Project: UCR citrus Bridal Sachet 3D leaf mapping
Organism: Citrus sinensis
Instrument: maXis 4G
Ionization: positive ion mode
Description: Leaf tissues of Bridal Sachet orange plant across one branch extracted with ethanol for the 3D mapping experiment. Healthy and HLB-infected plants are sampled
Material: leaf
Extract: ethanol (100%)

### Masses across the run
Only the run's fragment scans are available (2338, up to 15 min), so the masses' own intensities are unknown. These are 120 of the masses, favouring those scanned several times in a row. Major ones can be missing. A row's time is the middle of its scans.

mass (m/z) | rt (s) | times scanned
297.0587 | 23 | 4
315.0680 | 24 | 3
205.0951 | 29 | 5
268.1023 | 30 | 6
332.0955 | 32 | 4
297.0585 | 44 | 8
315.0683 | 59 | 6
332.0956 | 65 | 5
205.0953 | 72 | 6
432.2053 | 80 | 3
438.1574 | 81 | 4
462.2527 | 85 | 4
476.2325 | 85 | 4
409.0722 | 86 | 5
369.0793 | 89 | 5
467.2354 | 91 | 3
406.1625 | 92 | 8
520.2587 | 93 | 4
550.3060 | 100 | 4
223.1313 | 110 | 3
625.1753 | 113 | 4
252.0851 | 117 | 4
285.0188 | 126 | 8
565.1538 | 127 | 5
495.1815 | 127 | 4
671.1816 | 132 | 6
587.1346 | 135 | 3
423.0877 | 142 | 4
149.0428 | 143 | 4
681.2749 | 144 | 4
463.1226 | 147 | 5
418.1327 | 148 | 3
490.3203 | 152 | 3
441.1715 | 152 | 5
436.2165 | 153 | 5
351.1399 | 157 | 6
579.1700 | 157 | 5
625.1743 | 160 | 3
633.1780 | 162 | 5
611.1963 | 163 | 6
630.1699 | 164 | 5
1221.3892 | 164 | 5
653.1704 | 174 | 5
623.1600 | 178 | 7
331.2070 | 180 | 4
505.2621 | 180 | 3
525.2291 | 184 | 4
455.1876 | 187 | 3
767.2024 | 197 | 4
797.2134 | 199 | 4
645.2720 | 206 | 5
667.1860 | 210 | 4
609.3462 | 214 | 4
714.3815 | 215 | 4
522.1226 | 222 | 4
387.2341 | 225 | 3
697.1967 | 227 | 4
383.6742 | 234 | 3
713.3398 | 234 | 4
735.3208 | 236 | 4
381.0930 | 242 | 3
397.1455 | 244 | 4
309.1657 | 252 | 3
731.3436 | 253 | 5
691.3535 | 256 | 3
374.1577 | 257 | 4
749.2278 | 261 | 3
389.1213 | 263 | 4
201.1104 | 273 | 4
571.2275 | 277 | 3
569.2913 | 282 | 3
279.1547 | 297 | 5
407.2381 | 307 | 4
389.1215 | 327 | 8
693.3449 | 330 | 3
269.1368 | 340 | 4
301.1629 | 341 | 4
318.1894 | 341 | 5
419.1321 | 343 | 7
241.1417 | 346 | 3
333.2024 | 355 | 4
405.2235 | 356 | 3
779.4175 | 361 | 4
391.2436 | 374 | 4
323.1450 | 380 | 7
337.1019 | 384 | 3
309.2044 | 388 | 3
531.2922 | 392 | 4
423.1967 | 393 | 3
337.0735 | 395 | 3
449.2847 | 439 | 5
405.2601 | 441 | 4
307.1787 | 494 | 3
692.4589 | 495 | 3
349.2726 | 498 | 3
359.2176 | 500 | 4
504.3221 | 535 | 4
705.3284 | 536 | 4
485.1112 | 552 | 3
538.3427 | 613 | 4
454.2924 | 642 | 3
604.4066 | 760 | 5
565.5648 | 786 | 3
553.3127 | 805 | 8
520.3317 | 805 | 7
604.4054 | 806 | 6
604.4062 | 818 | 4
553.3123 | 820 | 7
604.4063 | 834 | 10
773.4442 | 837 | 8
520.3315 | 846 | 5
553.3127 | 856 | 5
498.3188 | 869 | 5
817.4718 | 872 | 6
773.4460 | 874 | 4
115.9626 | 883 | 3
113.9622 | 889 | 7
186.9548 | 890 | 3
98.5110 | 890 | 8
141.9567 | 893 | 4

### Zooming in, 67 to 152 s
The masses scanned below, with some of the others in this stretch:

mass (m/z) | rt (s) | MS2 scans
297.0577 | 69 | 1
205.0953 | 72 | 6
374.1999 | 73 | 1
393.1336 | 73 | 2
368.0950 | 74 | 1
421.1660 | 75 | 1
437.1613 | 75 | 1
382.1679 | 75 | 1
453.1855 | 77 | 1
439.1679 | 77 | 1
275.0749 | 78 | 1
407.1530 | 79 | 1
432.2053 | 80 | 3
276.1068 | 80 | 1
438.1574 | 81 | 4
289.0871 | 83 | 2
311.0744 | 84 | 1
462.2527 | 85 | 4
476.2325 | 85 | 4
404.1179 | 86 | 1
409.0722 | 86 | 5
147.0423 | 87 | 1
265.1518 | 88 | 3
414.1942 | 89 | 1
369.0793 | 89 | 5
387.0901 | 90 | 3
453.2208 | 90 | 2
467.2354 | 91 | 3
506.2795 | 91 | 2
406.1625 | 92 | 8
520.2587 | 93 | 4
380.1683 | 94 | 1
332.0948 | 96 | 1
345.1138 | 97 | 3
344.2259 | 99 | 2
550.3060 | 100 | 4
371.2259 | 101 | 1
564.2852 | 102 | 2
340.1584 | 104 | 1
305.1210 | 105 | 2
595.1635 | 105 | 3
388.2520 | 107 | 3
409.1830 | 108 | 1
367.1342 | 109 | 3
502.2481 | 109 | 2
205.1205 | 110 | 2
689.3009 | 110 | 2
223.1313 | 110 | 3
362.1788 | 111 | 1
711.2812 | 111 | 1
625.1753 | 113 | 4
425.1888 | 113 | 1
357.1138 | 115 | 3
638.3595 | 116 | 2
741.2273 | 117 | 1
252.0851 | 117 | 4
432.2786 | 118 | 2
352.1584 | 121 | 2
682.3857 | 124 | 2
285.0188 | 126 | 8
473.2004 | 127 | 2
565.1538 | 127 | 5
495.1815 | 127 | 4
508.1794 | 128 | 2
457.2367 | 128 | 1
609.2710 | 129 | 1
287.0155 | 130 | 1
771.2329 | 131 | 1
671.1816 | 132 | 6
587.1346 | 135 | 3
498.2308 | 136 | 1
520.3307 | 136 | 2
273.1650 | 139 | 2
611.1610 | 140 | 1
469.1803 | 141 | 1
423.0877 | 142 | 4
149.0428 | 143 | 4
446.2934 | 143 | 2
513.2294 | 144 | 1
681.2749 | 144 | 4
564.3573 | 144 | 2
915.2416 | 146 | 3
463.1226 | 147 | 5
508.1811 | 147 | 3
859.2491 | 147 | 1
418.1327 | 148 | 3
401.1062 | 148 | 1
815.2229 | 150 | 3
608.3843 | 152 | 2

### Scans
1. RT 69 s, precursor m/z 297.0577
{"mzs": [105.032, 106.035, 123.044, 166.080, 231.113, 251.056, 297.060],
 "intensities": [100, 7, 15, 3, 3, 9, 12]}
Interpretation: Tentative composition C13H13O8+. A better scan would help confirm this.
Structure candidates for C13H12O8 [M+H]+, most likely first: 2-(2-benzoyloxy-2-oxoethyl)-2-hydroxybutanedioic acid, O=C(O)CC(O)(CC(=O)OC(=O)c1ccccc1)C(=O)O (0.07); 2-benzoyloxypropane-1,2,3-tricarboxylic acid, O=C(O)CC(CC(=O)O)(OC(=O)c1ccccc1)C(=O)O (0.05); other (0.88)

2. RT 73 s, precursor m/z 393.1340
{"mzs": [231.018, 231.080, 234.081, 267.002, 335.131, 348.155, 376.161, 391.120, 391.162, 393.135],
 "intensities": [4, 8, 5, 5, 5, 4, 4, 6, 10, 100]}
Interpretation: Mass differences fit C6H10O5 to 231.080. No formula scored well. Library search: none.

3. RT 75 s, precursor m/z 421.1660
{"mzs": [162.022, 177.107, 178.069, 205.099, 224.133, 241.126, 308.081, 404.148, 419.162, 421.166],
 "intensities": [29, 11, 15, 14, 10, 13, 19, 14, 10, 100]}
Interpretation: No formula scored well. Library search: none.

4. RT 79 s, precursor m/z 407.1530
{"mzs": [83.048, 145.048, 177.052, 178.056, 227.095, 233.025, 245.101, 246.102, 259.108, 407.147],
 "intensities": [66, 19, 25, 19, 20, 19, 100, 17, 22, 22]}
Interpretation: Mass differences fit C6H10O5 to 245.101, C12H20O10 to 83.048. No formula scored well. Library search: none.

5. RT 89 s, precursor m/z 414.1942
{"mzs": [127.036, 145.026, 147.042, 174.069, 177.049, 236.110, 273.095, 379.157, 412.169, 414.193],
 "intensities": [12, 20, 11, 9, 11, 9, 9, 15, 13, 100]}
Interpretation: Mass differences fit H2O + NH3 to 379.157. No formula scored well. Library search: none.

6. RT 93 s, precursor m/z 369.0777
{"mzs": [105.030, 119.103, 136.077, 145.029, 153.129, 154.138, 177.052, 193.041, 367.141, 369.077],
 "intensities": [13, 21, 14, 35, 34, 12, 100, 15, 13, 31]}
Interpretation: Tentative composition C16H17O10+. A better scan would help confirm this. Some main peaks are unassigned, so the spectrum may be mixed.

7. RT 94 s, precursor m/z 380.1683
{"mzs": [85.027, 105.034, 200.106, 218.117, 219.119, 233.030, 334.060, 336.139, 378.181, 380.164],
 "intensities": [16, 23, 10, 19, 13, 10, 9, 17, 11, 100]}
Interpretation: Mass differences fit C6H10O5 to 218.117, C6H12O6 to 200.106. No formula scored well. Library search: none.

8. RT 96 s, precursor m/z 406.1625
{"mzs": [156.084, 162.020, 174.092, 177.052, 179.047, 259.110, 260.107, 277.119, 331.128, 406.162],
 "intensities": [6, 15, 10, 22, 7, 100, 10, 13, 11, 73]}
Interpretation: Mass differences fit C2H5NO2 to 331.128, C5H7NO3 to 277.119. Tentative composition C24H24NO5+. A better scan would help confirm this.

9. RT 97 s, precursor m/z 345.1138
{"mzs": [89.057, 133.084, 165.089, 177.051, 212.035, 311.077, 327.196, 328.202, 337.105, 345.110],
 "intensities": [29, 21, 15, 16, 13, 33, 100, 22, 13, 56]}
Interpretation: No formula scored well. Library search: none.

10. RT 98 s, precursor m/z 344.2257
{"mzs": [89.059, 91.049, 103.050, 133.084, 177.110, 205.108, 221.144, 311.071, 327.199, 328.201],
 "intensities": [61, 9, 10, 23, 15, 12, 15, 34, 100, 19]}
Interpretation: Mass differences fit NH3 to 327.199. [M+NH4]+ of C14H30O8, probably heptaethylene glycol, OCCOCCOCCOCCOCCOCCOCCO. Class: Organooxygen compounds. A better scan would help confirm this.
Structure candidates for C14H30O8 [M+NH4]+, most likely first: heptaethylene glycol, OCCOCCOCCOCCOCCOCCOCCO (0.89); other (0.11)

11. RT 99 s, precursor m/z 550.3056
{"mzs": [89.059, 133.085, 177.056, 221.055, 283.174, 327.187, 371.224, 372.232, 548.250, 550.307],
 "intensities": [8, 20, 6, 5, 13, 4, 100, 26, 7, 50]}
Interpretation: Fragment formulas: 371.224 C16H35O9+, 283.174 C12H27O7+, 133.085 C6H13O3+. Ion C22H48NO14+, likely [M+NH4]+ of C22H44O14; structure open.
Structure candidates for C22H44O14 [M+NH4]+, most likely first: OCCOCCOCCOCCOCCOCCOCCOCCOC1OC(CO)C(O)C(O)C1O (in silico) (0.20); other (0.80)

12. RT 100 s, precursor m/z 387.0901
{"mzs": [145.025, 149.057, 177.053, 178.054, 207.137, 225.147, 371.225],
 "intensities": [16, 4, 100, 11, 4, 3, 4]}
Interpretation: Ion C16H19O11+, likely [M+H]+ of C16H18O11; structure open. A better scan would help confirm this.
Structure candidates for C16H18O11 [M+H]+, most likely first: O-Feruloylgalactaric acid, COc1cc(C=CC(=O)OC(C(=O)O)C(O)C(O)C(O)C(=O)O)ccc1O (0.26); other (0.74)

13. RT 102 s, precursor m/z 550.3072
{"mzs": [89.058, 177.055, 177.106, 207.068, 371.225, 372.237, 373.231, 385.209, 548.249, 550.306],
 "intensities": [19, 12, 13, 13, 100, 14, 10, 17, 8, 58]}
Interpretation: Ion C22H48NO14+, likely [M+NH4]+ of C22H44O14; structure open. A better scan would help confirm this.
Structure candidates for C22H44O14 [M+NH4]+, most likely first: OCCOCCOCCOCCOCCOCCOCCOCCOC1OC(CO)C(O)C(O)C1O (in silico) (0.16); other (0.84)

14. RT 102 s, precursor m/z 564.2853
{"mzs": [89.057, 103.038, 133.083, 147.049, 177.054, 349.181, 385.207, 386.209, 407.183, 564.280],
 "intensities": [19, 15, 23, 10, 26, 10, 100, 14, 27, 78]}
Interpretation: Low-mass fragments fit 103.038 C4H7O3+. No formula scored well. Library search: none.

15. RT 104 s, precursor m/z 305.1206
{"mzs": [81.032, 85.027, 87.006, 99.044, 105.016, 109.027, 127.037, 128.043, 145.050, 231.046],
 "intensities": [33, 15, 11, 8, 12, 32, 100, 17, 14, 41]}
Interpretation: Tentative composition C13H21O8+. A better scan would help confirm this.

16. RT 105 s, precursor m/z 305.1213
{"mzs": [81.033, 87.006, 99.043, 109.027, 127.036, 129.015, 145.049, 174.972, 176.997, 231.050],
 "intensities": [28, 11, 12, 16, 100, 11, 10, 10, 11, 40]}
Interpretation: Tentative composition C13H21O8+. A better scan would help confirm this. Some main peaks are unassigned, so the spectrum may be mixed.

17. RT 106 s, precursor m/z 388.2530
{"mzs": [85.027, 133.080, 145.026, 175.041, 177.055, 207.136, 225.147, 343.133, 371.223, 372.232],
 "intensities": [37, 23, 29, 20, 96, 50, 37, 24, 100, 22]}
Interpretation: [M+NH4]+ of C16H34O9, probably Octaethylene glycol, OCCOCCOCCOCCOCCOCCOCCOCCO. Class: Organooxygen compounds. A better scan would help confirm this.
Structure candidates for C16H34O9 [M+NH4]+, most likely first: Octaethylene glycol, OCCOCCOCCOCCOCCOCCOCCOCCO (0.85); other (0.15)

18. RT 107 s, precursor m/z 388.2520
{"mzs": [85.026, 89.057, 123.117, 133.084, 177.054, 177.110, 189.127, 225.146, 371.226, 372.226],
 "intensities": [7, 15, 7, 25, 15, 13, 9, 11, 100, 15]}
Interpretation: Mass differences fit NH3 to 371.226. [M+NH4]+ of C16H34O9, probably Octaethylene glycol, OCCOCCOCCOCCOCCOCCOCCOCCO. Class: Organooxygen compounds. A better scan would help confirm this.
Structure candidates for C16H34O9 [M+NH4]+, most likely first: Octaethylene glycol, OCCOCCOCCOCCOCCOCCOCCOCCO (0.85); other (0.15)

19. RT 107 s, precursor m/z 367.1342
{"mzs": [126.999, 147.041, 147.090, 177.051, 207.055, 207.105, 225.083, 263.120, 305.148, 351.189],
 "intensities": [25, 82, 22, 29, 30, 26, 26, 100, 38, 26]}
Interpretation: No formula scored well. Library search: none.

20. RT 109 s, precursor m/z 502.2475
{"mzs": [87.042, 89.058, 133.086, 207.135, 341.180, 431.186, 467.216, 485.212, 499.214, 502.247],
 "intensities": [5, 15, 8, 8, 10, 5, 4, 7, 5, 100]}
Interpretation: Low-mass fragments fit 89.058 C4H9O2+, 87.042 C4H7O2+. Possible markers: 89.058 (polyethylene glycol unit). No formula scored well. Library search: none.

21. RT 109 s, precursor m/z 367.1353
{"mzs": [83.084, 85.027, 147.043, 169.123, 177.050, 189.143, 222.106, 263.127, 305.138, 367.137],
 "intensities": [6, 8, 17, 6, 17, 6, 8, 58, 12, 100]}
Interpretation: Ion C16H24NaO8+, likely [M+Na]+ of C16H24O8; structure open. A better scan would help confirm this.

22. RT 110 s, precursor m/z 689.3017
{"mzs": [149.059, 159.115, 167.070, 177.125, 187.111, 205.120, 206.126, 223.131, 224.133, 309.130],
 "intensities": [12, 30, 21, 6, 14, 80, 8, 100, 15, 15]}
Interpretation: Assigned ions: 309.130 C16H21O6+, 223.131 C13H19O3+, 205.120 C13H17O2+, 187.111 C13H15O+, 167.070 C9H11O3+, 159.115 C12H15+. Tentative composition C32H49O16+.

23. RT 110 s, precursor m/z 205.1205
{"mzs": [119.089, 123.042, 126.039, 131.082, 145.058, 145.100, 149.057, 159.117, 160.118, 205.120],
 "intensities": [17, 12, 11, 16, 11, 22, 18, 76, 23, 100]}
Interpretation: Mass differences fit C4H8 to 149.057, C2H4O2 to 145.100. Assigned ions: 159.117 C12H15+, 145.100 C11H13+. Tentative composition C13H17O2+.

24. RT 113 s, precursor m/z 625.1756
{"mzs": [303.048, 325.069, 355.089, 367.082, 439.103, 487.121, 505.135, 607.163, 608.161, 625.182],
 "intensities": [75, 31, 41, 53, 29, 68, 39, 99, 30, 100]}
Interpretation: Mass differences fit H2O to 607.163. Formula candidates: C29H29N4O12+, score 0.15. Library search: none.

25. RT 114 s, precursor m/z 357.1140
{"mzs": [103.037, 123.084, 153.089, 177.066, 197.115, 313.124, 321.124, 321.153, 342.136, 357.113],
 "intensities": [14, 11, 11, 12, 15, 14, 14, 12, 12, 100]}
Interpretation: Mass differences fit CO2 to 313.124. No formula scored well. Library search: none.

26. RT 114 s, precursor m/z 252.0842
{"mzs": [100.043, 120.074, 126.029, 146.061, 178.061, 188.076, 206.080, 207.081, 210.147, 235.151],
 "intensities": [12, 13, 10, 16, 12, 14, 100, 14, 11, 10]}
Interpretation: Ion C12H14NO5+, likely [M+H]+ of C12H13NO5; structure open. A better scan would help confirm this.
Structure candidates for C12H13NO5 [M+H]+, most likely first: n-carboxyacetyl-d-phenylalanine, O=C(O)CC(=O)NC(Cc1ccccc1)C(=O)O (0.12); other (0.88)

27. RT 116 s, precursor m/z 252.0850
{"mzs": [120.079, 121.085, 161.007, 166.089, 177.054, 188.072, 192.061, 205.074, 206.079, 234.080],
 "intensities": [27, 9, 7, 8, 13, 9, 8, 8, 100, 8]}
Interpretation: Mass differences fit CH2O2 to 206.079. Ion C12H14NO5+, likely [M+H]+ of C12H13NO5; structure open. Class: Carboxylic acids and derivatives. A better scan would help confirm this.
Structure candidates for C12H13NO5 [M+H]+, most likely first: n-carboxyacetyl-d-phenylalanine, O=C(O)CC(=O)NC(Cc1ccccc1)C(=O)O (0.45); other (0.55)

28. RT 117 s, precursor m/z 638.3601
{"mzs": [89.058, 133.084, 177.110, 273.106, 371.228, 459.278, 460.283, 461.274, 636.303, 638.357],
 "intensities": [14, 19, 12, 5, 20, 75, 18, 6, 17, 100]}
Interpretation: Assigned ions: 461.274 C23H41O9+, 459.278 C20H43O11+, 371.228 C16H35O9+, 177.110 C8H17O4+, 133.084 C6H13O3+, 89.058 C4H9O2+. Tentative composition C26H56NO16+.
Structure candidates for C26H52O16 [M+NH4]+, most likely first: OCCOCCOCCOCCOCCOCCOCCOCCOCCOCCOC1OC(CO)C(O)C(O)C1O (in silico) (0.13); other (0.87)

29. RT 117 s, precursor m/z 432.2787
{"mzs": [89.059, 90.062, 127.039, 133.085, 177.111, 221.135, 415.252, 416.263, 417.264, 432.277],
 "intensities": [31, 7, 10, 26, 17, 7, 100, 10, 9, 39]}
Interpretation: Mass differences fit NH3 to 415.252. Fragment formulas: 415.252 C18H39O10+, 177.111 C8H17O4+, 133.085 C6H13O3+, 89.059 C4H9O2+. [M+NH4]+ of C18H38O10, probably Nonaethylene glycol, OCCOCCOCCOCCOCCOCCOCCOCCOCCO.
Structure candidates for C18H38O10 [M+NH4]+, most likely first: Nonaethylene glycol, OCCOCCOCCOCCOCCOCCOCCOCCOCCO (0.81); other (0.19)

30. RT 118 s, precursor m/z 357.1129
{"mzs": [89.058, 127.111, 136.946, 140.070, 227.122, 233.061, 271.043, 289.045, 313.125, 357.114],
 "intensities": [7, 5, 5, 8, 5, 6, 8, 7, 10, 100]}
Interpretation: Tentative composition C23H17O4+. Possibly formed in the source.

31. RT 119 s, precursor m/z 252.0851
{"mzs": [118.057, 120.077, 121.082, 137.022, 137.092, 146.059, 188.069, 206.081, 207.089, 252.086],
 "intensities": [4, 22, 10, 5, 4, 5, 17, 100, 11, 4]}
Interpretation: Mass differences fit CH2O2 + H2O to 188.069. [M+H]+ of C12H13NO5, probably n-carboxyacetyl-d-phenylalanine, O=C(O)CC(=O)NC(Cc1ccccc1)C(=O)O. Class: Carboxylic acids and derivatives.
Structure candidates for C12H13NO5 [M+H]+, most likely first: n-carboxyacetyl-d-phenylalanine, O=C(O)CC(=O)NC(Cc1ccccc1)C(=O)O (0.72); other (0.28)

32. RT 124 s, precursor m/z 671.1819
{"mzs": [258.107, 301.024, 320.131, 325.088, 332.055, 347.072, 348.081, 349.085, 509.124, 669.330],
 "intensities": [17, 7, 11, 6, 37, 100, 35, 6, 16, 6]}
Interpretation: Fragment formulas: 509.124 C23H25O13+, 347.072 C17H15O8+, 325.088 C15H17O8+. Ion C29H35O18+, likely [M+H]+ of C29H34O18; structure open. Class: Flavonoids.

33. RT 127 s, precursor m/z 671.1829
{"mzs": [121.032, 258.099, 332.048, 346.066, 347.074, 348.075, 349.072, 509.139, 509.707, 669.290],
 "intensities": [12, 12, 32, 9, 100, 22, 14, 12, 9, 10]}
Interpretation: Assigned product ions: 509.139 C27H25O10+, 347.074 C17H15O8+. Composition C29H35O18+; not identified further. Class: Flavonoids.

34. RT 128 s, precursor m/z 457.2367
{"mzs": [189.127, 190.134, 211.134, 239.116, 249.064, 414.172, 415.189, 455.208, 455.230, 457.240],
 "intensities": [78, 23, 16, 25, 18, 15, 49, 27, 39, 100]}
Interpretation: Mass differences fit C3H6 to 415.189. No formula scored well. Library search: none.

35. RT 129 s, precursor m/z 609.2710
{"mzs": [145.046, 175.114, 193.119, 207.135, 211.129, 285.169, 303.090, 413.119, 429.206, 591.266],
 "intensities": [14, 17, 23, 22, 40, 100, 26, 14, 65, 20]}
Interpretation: Mass differences fit C6H12O6 to 429.206. No formula scored well. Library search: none.

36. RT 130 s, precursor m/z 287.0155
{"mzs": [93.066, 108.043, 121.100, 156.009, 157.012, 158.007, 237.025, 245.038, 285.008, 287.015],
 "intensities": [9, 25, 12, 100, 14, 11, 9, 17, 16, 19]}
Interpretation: Formula candidates: C10H11N2O4S2+, score 0.09. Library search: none.

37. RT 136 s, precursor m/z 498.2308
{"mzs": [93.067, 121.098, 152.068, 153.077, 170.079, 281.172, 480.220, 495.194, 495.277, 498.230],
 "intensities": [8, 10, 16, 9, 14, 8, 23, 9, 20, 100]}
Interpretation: Mass differences fit H2O to 480.220. No formula scored well. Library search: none.

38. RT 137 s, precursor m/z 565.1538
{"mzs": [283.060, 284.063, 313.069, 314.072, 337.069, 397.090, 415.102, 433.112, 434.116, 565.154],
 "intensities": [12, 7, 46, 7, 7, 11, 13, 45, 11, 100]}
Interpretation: Fragments: 433.112 C21H21O10+, 415.102 C21H19O9+, 397.090 C21H17O8+, 337.069 C19H13O6+, 313.069 C17H13O6+, 283.060 C16H11O5+. Composition C26H29O14+; not identified further. Class: Flavonoids.

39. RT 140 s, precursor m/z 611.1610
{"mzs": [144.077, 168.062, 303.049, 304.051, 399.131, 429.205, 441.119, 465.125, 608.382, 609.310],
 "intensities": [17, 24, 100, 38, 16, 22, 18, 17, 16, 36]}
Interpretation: Tentative composition C27H31O16+. Class: Flavonoids.

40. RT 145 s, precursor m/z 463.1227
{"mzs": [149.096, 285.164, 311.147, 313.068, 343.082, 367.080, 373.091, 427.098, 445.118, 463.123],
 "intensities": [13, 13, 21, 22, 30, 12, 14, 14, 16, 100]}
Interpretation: Composition C22H23O11+; not identified further.

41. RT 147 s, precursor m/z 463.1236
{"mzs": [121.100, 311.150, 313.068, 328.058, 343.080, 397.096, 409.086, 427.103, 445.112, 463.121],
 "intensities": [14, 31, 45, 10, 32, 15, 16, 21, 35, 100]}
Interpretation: Fragment formulas: 445.112 C22H21O10+, 427.103 C22H19O9+, 343.080 C18H15O7+, 313.068 C17H13O6+. Composition C22H23O11+; not identified further. Class: Flavonoids.

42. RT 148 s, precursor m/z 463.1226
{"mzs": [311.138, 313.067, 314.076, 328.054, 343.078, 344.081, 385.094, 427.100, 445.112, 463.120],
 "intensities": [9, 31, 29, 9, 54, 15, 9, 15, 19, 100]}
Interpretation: Peaks explained: 343.078 C18H15O7+, 313.067 C17H13O6+. Composition C22H23O11+; not identified further.

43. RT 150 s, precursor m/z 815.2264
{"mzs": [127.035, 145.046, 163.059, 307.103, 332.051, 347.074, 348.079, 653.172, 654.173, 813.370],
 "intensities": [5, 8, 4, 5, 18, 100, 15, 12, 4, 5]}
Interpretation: Fragments: 347.074 C17H15O8+, 307.103 C12H19O9+. Ion C35H43O22+, likely [M+H]+ of C35H42O22; structure open.
Structure candidates for C35H42O22 [M+H]+, most likely first: COc1cc(-c2oc3c(OC)c(O)cc(O)c3c(=O)c2OC2OC(COC(=O)CC(C)(O)CC(=O)OC3OC(CO)C(O)C(O)C3O)C(O)C(O)C2O)ccc1O (0.16); other (0.84)

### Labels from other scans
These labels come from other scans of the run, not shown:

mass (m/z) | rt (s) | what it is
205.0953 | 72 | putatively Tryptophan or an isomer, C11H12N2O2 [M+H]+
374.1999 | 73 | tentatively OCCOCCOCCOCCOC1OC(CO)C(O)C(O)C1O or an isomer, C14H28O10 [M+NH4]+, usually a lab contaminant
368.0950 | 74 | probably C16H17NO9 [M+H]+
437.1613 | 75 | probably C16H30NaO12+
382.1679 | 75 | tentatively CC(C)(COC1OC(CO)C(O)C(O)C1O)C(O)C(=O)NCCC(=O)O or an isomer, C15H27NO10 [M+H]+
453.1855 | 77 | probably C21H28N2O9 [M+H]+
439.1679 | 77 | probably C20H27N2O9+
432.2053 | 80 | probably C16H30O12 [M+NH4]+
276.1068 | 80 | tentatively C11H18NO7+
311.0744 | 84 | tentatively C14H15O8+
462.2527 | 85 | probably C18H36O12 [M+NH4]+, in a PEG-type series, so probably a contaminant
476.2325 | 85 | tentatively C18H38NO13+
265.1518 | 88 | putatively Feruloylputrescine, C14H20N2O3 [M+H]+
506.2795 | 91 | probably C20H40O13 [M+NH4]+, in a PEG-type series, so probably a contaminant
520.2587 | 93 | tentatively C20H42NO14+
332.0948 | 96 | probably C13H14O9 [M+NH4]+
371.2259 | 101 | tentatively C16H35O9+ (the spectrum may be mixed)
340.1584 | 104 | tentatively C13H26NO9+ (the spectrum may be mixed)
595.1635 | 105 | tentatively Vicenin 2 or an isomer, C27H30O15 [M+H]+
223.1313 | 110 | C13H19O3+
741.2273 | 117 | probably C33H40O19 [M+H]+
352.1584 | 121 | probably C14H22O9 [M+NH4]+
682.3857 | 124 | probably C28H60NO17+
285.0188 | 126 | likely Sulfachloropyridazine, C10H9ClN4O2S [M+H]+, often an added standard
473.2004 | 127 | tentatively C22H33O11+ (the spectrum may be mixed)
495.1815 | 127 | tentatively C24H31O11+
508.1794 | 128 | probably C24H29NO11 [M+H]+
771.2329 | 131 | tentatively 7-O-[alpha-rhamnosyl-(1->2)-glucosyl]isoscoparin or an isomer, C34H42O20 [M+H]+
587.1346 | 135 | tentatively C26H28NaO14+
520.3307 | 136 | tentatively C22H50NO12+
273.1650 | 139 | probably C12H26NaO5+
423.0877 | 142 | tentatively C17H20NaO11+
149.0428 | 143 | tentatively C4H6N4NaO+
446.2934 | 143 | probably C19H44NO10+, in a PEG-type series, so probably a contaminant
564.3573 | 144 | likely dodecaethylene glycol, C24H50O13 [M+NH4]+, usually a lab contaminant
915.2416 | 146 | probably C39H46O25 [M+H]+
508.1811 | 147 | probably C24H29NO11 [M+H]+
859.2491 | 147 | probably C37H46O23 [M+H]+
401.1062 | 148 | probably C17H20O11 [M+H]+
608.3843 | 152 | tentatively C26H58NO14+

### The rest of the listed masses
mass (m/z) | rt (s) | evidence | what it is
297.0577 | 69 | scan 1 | tentatively C13H13O8+
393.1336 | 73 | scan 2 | unlabelled
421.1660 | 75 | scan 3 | unlabelled
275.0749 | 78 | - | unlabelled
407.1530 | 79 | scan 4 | unlabelled
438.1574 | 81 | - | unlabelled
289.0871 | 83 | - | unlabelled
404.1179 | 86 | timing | probably [M+NH4]+ of the molecule that gives 387.0901 (C16H18O11)
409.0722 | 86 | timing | probably [M+Na]+ of the molecule that gives 387.0901 (C16H18O11)
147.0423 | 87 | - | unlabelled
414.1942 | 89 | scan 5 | unlabelled
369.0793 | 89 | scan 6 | tentatively C16H17O10+ (the spectrum may be mixed)
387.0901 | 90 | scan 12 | probably C16H18O11 [M+H]+
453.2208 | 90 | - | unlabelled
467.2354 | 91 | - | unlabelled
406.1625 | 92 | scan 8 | tentatively C24H24NO5+
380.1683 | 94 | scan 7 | unlabelled
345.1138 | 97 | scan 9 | unlabelled
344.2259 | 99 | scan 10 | likely heptaethylene glycol, C14H30O8 [M+NH4]+, usually a lab contaminant
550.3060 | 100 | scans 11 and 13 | probably C22H44O14 [M+NH4]+, in a PEG-type series, so probably a contaminant
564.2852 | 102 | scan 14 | unlabelled
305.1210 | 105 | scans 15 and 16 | tentatively C13H21O8+
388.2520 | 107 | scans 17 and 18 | likely Octaethylene glycol, C16H34O9 [M+NH4]+, usually a lab contaminant
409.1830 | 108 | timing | probably [M+K]+ of the molecule that gives 388.2520 (likely Octaethylene glycol), usually a lab contaminant
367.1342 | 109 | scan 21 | probably C16H24O8 [M+Na]+
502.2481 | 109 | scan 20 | unlabelled
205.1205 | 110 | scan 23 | tentatively C13H17O2+
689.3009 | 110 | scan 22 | tentatively C32H49O16+
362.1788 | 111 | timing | probably [M+NH4]+ of the molecule that gives 367.1342 (C16H24O8)
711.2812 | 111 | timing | probably [2M+Na]+ of the molecule that gives 367.1342 (C16H24O8)
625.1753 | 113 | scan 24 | unlabelled
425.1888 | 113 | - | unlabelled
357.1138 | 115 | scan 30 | tentatively C23H17O4+
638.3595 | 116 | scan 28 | tentatively C26H56NO16+
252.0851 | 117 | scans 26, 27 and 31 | likely n-carboxyacetyl-d-phenylalanine, C12H13NO5 [M+H]+
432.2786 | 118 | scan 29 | likely Nonaethylene glycol, C18H38O10 [M+NH4]+, usually a lab contaminant
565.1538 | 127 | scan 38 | C26H29O14+
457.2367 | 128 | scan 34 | unlabelled
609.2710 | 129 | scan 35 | unlabelled
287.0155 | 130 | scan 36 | unlabelled
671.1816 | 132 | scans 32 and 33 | probably C29H34O18 [M+H]+
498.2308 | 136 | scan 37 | unlabelled
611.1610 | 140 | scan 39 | tentatively C27H31O16+
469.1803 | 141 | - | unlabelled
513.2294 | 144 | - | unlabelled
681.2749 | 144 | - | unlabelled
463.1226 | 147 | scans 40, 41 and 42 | C22H23O11+
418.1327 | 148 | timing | probably [M+NH4]+ of the molecule that gives 401.1062 (C17H20O11)
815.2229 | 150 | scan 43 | probably C35H42O22 [M+H]+

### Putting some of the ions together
- At 90 s, 3 masses probably come from one molecule, C16H18O11: 387.0901 [M+H]+, 409.0722 [M+Na]+ and 404.1179 [M+NH4]+.
- At 107 s, 2 masses probably come from one molecule, likely Octaethylene glycol (C16H34O9), usually a lab contaminant: 388.2520 [M+NH4]+ and 409.1830 [M+K]+.
- At 109 s, 3 masses probably come from one molecule, C16H24O8: 367.1342 [M+Na]+, 362.1788 [M+NH4]+ and 711.2812 [2M+Na]+.
- At 148 s, 2 masses probably come from one molecule, C17H20O11: 401.1062 [M+H]+ and 418.1327 [M+NH4]+.